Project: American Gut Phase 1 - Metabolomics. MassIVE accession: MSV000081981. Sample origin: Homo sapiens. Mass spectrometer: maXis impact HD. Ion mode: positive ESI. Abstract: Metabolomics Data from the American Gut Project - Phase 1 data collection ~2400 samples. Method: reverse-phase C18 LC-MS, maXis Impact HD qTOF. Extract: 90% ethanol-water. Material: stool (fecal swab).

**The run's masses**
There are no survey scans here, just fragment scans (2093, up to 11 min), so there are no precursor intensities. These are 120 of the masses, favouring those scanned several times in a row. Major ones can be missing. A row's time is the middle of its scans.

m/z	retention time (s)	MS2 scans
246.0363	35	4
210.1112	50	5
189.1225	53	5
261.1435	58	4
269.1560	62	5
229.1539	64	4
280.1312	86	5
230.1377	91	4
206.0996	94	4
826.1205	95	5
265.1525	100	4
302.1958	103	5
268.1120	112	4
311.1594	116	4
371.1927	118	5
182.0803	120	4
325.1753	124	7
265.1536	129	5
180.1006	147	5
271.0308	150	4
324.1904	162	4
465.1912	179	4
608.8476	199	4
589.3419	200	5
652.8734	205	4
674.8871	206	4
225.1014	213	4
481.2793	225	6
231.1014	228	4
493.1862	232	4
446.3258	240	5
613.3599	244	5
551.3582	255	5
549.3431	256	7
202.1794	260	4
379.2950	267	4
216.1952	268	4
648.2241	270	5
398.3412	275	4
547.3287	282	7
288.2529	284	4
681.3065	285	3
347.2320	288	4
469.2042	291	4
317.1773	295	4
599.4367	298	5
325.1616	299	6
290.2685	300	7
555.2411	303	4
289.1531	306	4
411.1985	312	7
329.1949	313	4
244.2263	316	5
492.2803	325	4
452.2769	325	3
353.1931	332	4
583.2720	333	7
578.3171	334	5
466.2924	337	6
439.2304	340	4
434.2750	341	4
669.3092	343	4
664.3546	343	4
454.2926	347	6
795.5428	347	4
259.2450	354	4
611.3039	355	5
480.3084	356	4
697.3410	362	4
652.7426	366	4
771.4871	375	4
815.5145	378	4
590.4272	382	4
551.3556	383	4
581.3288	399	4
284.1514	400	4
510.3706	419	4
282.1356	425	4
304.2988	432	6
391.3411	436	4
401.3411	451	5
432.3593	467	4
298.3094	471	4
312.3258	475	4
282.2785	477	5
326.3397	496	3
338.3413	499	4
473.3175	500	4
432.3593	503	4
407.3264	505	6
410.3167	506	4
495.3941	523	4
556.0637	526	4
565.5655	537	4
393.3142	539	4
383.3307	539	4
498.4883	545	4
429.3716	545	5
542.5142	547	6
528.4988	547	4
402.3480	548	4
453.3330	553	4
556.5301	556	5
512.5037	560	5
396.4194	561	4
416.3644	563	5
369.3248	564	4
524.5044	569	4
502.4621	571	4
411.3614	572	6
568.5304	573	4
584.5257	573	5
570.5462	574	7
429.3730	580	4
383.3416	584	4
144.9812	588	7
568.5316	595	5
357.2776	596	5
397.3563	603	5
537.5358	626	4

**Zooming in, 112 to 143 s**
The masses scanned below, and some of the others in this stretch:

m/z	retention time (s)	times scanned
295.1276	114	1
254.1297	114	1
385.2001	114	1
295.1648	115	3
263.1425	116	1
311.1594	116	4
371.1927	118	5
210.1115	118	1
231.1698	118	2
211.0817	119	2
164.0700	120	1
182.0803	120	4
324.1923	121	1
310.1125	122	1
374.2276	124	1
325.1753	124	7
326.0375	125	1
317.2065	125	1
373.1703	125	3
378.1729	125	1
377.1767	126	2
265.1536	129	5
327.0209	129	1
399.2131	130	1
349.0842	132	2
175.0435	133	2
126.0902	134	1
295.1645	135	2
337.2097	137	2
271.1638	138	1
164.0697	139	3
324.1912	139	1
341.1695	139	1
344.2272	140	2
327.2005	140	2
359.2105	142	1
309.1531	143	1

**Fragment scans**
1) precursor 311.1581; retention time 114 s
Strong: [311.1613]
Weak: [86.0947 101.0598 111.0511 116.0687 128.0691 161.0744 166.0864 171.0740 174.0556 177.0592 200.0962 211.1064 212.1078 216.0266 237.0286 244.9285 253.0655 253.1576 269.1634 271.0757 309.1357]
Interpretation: Small ions: 116.0687 C5H10NO2+, 86.0947 C5H12N+. Possible markers: 86.0947 (leucine or isoleucine immonium).

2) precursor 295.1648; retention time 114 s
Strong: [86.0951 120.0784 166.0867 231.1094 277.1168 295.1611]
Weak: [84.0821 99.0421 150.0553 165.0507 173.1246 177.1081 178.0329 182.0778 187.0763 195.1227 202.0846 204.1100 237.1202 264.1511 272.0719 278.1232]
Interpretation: Best ion formula, uncertain: C15H23N2O4+.

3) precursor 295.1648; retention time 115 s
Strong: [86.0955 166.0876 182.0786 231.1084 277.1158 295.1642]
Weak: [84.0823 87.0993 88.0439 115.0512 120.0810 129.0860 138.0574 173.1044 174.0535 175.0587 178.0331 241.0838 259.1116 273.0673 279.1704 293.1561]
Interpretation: Best ion formula, uncertain: C15H23N2O4+. A better scan would help confirm this.

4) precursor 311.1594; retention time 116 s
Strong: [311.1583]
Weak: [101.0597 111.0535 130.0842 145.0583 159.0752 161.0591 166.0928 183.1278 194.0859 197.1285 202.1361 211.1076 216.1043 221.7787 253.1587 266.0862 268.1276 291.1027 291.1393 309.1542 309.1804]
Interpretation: Best ion formula, uncertain: C15H23N2O5+. This ion alone may not settle the call. (p = 0.63).
Peak assignments:
311.1583 = C15H23N2O5+ (precursor)
211.1076 = C10H15N2O3+ loss of C5H8O2
197.1285 = C10H17N2O2+ loss of C5H6O3
161.0591 = C10H9O2+ loss of C5H14N2O3
159.0752 = C6H11N2O3+ loss of C9H12O2
130.0842 = C6H12NO2+ loss of C9H11NO3
111.0535 = C5H7N2O+
101.0597 = C5H9O2+

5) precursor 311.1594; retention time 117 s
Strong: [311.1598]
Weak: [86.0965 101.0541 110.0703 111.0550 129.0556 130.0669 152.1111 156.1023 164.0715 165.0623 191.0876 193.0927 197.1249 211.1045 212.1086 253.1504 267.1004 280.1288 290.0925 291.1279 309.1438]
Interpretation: Best ion formula, uncertain: C15H23N2O5+. This ion alone may not settle the call.

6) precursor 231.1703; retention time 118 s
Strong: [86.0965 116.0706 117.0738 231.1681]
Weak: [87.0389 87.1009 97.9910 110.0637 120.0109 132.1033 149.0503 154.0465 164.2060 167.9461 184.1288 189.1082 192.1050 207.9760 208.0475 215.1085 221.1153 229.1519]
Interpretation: Likely formula C11H22N2O3 ([M+H]+, ion C11H23N2O3+).

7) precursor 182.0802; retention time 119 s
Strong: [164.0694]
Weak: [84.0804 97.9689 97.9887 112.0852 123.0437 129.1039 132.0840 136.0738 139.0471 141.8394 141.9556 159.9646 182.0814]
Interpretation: Likely formula C9H11NO3 ([M+H]+, ion C9H12NO3+). (p = 0.85).
Peak assignments:
182.0814 = C9H12NO3+ (precursor)
164.0694 = C9H10NO2+ loss of H2O
136.0738 = C8H10NO+ loss of CH2O2
123.0437 = C7H7O2+ loss of C2H5NO
84.0804 = C5H10N+ loss of C4H2O3

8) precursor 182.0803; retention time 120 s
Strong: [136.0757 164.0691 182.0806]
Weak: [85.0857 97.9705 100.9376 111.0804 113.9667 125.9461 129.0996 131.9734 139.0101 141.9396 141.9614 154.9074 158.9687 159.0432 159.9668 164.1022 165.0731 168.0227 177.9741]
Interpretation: Likely formula C9H11NO3 ([M+H]+, ion C9H12NO3+). A better scan would help confirm this. (p = 0.82).
Peak assignments:
182.0806 = C9H12NO3+ (precursor)
164.0691 = C9H10NO2+ loss of H2O
136.0757 = C8H10NO+ loss of CH2O2

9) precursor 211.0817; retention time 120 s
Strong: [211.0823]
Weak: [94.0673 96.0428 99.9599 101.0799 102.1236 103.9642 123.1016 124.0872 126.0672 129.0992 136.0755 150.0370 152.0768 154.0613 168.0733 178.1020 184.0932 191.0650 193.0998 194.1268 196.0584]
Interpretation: The ion is C8H11N4O3+. A better scan would help confirm this.

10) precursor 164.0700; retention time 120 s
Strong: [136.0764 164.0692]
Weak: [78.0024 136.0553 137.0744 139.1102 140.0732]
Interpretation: Elutes with scan 7, and the two masses fit one molecule, C9H11NO3, as [M+H]+ there and [M+H-H2O]+ here. The ion is then C9H10NO2+.

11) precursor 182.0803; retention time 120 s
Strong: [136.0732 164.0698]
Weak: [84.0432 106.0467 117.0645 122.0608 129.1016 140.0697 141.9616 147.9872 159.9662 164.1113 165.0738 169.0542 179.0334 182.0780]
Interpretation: Likely formula C9H11NO3 ([M+H]+, ion C9H12NO3+). A better scan would help confirm this. (p = 0.82).
Peak assignments:
164.0698 = C9H10NO2+ loss of H2O

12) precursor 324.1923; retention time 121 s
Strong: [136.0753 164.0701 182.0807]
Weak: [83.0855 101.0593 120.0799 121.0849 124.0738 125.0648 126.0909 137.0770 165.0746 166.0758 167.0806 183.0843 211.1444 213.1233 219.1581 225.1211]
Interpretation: Best ion formula, uncertain: C16H26N3O4+. (p = 0.76).
Peak assignments:
225.1211 = C11H17N2O3+ loss of C5H9NO
213.1233 = C10H17N2O3+ loss of C6H9NO
182.0807 = C9H12NO3+ loss of C7H14N2O
164.0701 = C9H10NO2+ loss of C7H16N2O2
136.0753 = C8H10NO+ loss of C8H16N2O3
126.0909 = C7H12NO+ loss of C9H14N2O3

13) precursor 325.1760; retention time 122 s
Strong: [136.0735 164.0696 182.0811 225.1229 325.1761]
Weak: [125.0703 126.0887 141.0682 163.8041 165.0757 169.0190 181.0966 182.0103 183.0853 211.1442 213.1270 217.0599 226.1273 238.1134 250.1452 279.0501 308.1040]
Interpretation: Best ion formula, uncertain: C16H25N2O5+. A better scan would help confirm this. (p = 0.64).
Peak assignments:
325.1761 = C16H25N2O5+ (precursor)
225.1229 = C11H17N2O3+ loss of C5H8O2
213.1270 = C15H17O+
182.0811 = C9H12NO3+ loss of C7H13NO2
164.0696 = C9H10NO2+ loss of C7H15NO3
125.0703 = C6H9N2O+

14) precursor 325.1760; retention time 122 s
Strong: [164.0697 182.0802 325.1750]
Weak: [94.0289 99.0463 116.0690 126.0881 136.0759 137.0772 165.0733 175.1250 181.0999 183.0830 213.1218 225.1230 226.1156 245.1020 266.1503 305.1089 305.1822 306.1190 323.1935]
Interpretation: Best ion formula, uncertain: C16H25N2O5+. A better scan would help confirm this. (p = 0.62).
Peak assignments:
325.1750 = C16H25N2O5+ (precursor)
225.1230 = C11H17N2O3+ loss of C5H8O2
213.1218 = C10H17N2O3+ loss of C6H8O2
182.0802 = C9H12NO3+ loss of C7H13NO2
181.0999 = C14H13+
164.0697 = C9H10NO2+ loss of C7H15NO3
136.0759 = C8H10NO+ loss of C8H15NO4

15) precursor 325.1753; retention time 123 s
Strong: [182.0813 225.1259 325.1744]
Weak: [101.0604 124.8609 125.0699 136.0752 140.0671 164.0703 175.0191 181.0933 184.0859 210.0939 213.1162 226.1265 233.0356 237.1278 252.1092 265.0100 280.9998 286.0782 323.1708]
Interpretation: Best ion formula, uncertain: C16H25N2O5+. A better scan would help confirm this.

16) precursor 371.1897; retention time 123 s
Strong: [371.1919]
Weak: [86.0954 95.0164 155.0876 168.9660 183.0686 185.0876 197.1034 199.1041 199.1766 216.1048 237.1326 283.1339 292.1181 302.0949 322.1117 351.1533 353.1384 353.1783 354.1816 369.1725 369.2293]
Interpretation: Precursor loses H2O to 353.1783. Small ions: 86.0954 C5H12N+. Possible markers: 86.0954 (leucine or isoleucine immonium).

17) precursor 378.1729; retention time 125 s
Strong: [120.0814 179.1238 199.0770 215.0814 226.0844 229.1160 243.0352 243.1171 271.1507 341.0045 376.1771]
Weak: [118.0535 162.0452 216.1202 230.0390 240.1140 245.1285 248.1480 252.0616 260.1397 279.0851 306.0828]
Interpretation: Precursor loses C6H10O5 to 216.1202. Small ions: 120.0814 C8H10N+. Possible markers: 120.0814 (phenylalanine immonium).

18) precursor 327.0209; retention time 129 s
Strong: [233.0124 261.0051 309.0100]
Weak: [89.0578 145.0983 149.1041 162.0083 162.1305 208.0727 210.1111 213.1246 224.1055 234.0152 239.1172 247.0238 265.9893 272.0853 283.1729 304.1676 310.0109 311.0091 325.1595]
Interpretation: [M+H]+ of C13H11ClN2O4S; best candidate, uncertain: Pyrithiobac, COc1cc(OC)nc(Sc2cccc(Cl)c2C(=O)O)n1. (p = 0.61).
Peak assignments:
309.0100 = C13H10ClN2O3S+ loss of H2O
261.0051 = C12H6ClN2O3+
247.0238 = C12H8ClN2O2+ loss of CH4O2S
Structure candidates for C13H11ClN2O4S [M+H]+, most likely first:
Pyrithiobac, COc1cc(OC)nc(Sc2cccc(Cl)c2C(=O)O)n1 (61%)
something else (39%)

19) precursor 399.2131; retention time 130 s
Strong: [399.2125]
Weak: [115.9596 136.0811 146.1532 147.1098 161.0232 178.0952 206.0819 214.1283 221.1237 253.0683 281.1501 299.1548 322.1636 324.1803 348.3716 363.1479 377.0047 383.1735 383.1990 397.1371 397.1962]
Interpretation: Precursor loses C2H5NO2 to 324.1803. Small ions: 146.1532 C8H20NO+.

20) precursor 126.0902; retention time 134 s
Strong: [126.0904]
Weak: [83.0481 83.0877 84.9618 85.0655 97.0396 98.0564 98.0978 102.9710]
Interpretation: The ion is C7H12NO+. Possibly formed in the source.

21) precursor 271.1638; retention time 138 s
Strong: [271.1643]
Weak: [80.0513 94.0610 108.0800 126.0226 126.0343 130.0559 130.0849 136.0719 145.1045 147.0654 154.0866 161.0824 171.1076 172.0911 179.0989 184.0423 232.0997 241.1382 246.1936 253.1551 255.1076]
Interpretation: Small ions: 154.0866 C8H12NO2+, 108.0800 C7H10N+.

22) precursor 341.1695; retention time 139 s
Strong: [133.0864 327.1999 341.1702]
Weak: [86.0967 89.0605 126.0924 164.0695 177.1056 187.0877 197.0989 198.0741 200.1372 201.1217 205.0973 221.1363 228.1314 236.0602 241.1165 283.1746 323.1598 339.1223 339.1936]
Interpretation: Best ion formula, uncertain: C16H25N2O6+. This ion alone may not settle the call. (p = 0.70).
Peak assignments:
341.1702 = C16H25N2O6+ (precursor)
323.1598 = C16H23N2O5+ loss of H2O
241.1165 = C11H17N2O4+ loss of C5H8O2
221.1363 = C10H21O5+ loss of C6H4N2O
205.0973 = C11H13N2O2+ loss of C5H12O4
201.1217 = C9H17N2O3+ loss of C7H8O3
198.0741 = C9H12NO4+ loss of C7H13NO2
164.0695 = C9H10NO2+ loss of C7H15NO4
133.0864 = C6H13O3+
89.0605 = C4H9O2+
86.0967 = C5H12N+

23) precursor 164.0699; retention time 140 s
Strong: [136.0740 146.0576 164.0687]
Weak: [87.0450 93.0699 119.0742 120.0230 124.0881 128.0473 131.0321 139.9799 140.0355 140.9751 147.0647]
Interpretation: The ion is C9H10NO2+. A better scan would help confirm this.

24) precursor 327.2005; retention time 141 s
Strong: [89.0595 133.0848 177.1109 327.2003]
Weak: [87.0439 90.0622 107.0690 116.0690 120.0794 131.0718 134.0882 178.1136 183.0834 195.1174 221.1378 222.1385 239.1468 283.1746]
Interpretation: The ion is C14H31O8+. (p = 1.00). Likely class: Organooxygen compounds.
Peak assignments:
327.2003 = C14H31O8+ (precursor)
283.1746 = C12H27O7+ loss of C2H4O
239.1468 = C10H23O6+ loss of C4H8O2
221.1378 = C10H21O5+ loss of C4H10O3
177.1109 = C8H17O4+ loss of C6H14O4
133.0848 = C6H13O3+ loss of C8H18O5
107.0690 = C4H11O3+
89.0595 = C4H9O2+

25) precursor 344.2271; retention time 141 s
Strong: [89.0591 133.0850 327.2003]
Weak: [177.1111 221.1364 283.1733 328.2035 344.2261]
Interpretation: [M+NH4]+ of C14H30O8: heptaethylene glycol, OCCOCCOCCOCCOCCOCCOCCO. (p = 0.97).
Peak assignments:
344.2261 = C14H34NO8+ (precursor)
327.2003 = C14H31O8+ loss of NH3
177.1111 = C8H17O4+ from *CCOCCOCCOCCO
133.0850 = C6H13O3+ from *CCOCCOCCO
89.0591 = C4H9O2+ from *CCOCCO
Structure candidates for C14H30O8 [M+NH4]+, most likely first:
heptaethylene glycol, OCCOCCOCCOCCOCCOCCOCCO (97%)
something else (3%)

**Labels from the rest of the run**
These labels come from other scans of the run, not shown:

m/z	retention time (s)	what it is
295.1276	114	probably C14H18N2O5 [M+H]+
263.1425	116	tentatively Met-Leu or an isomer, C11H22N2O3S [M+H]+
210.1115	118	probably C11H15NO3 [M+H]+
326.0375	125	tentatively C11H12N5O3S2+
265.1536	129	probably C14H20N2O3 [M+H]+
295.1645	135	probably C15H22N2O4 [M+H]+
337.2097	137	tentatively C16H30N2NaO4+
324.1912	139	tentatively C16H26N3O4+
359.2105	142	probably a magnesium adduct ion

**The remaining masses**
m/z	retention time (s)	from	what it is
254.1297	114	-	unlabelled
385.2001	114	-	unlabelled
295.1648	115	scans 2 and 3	tentatively C15H23N2O4+
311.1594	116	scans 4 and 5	tentatively C15H23N2O5+
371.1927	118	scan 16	unlabelled
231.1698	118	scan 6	probably C11H22N2O3 [M+H]+
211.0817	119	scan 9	probably C8H11N4O3+
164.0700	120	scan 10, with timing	probably [M+H-H2O]+ of the molecule that gives 182.0803 (C9H11NO3)
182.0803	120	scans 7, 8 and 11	probably C9H11NO3 [M+H]+
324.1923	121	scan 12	tentatively C16H26N3O4+
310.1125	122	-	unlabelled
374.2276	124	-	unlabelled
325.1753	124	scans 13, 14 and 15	tentatively C16H25N2O5+
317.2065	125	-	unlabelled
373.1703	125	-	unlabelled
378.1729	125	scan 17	unlabelled
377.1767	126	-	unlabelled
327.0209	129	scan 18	tentatively Pyrithiobac, C13H11ClN2O4S [M+H]+
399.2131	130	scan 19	unlabelled
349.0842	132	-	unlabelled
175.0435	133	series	likely an ethoxylated polymer, one of a series 44.026 Da apart in neutral mass
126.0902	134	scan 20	probably C7H12NO+
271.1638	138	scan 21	unlabelled
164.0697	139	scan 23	probably C9H10NO2+
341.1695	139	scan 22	tentatively C16H25N2O6+
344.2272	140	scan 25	heptaethylene glycol, C14H30O8 [M+NH4]+, usually a lab contaminant
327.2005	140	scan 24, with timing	probably [M+H]+ of the molecule that gives 344.2272 (heptaethylene glycol), usually a lab contaminant
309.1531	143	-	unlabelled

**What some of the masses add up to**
- At 120 s, 2 masses probably come from one molecule, C9H11NO3: 182.0803 [M+H]+ and 164.0700 [M+H-H2O]+.
- At 140 s, 2 masses probably come from one molecule, heptaethylene glycol (C14H30O8), usually a lab contaminant: 344.2272 [M+NH4]+ and 327.2005 [M+H]+.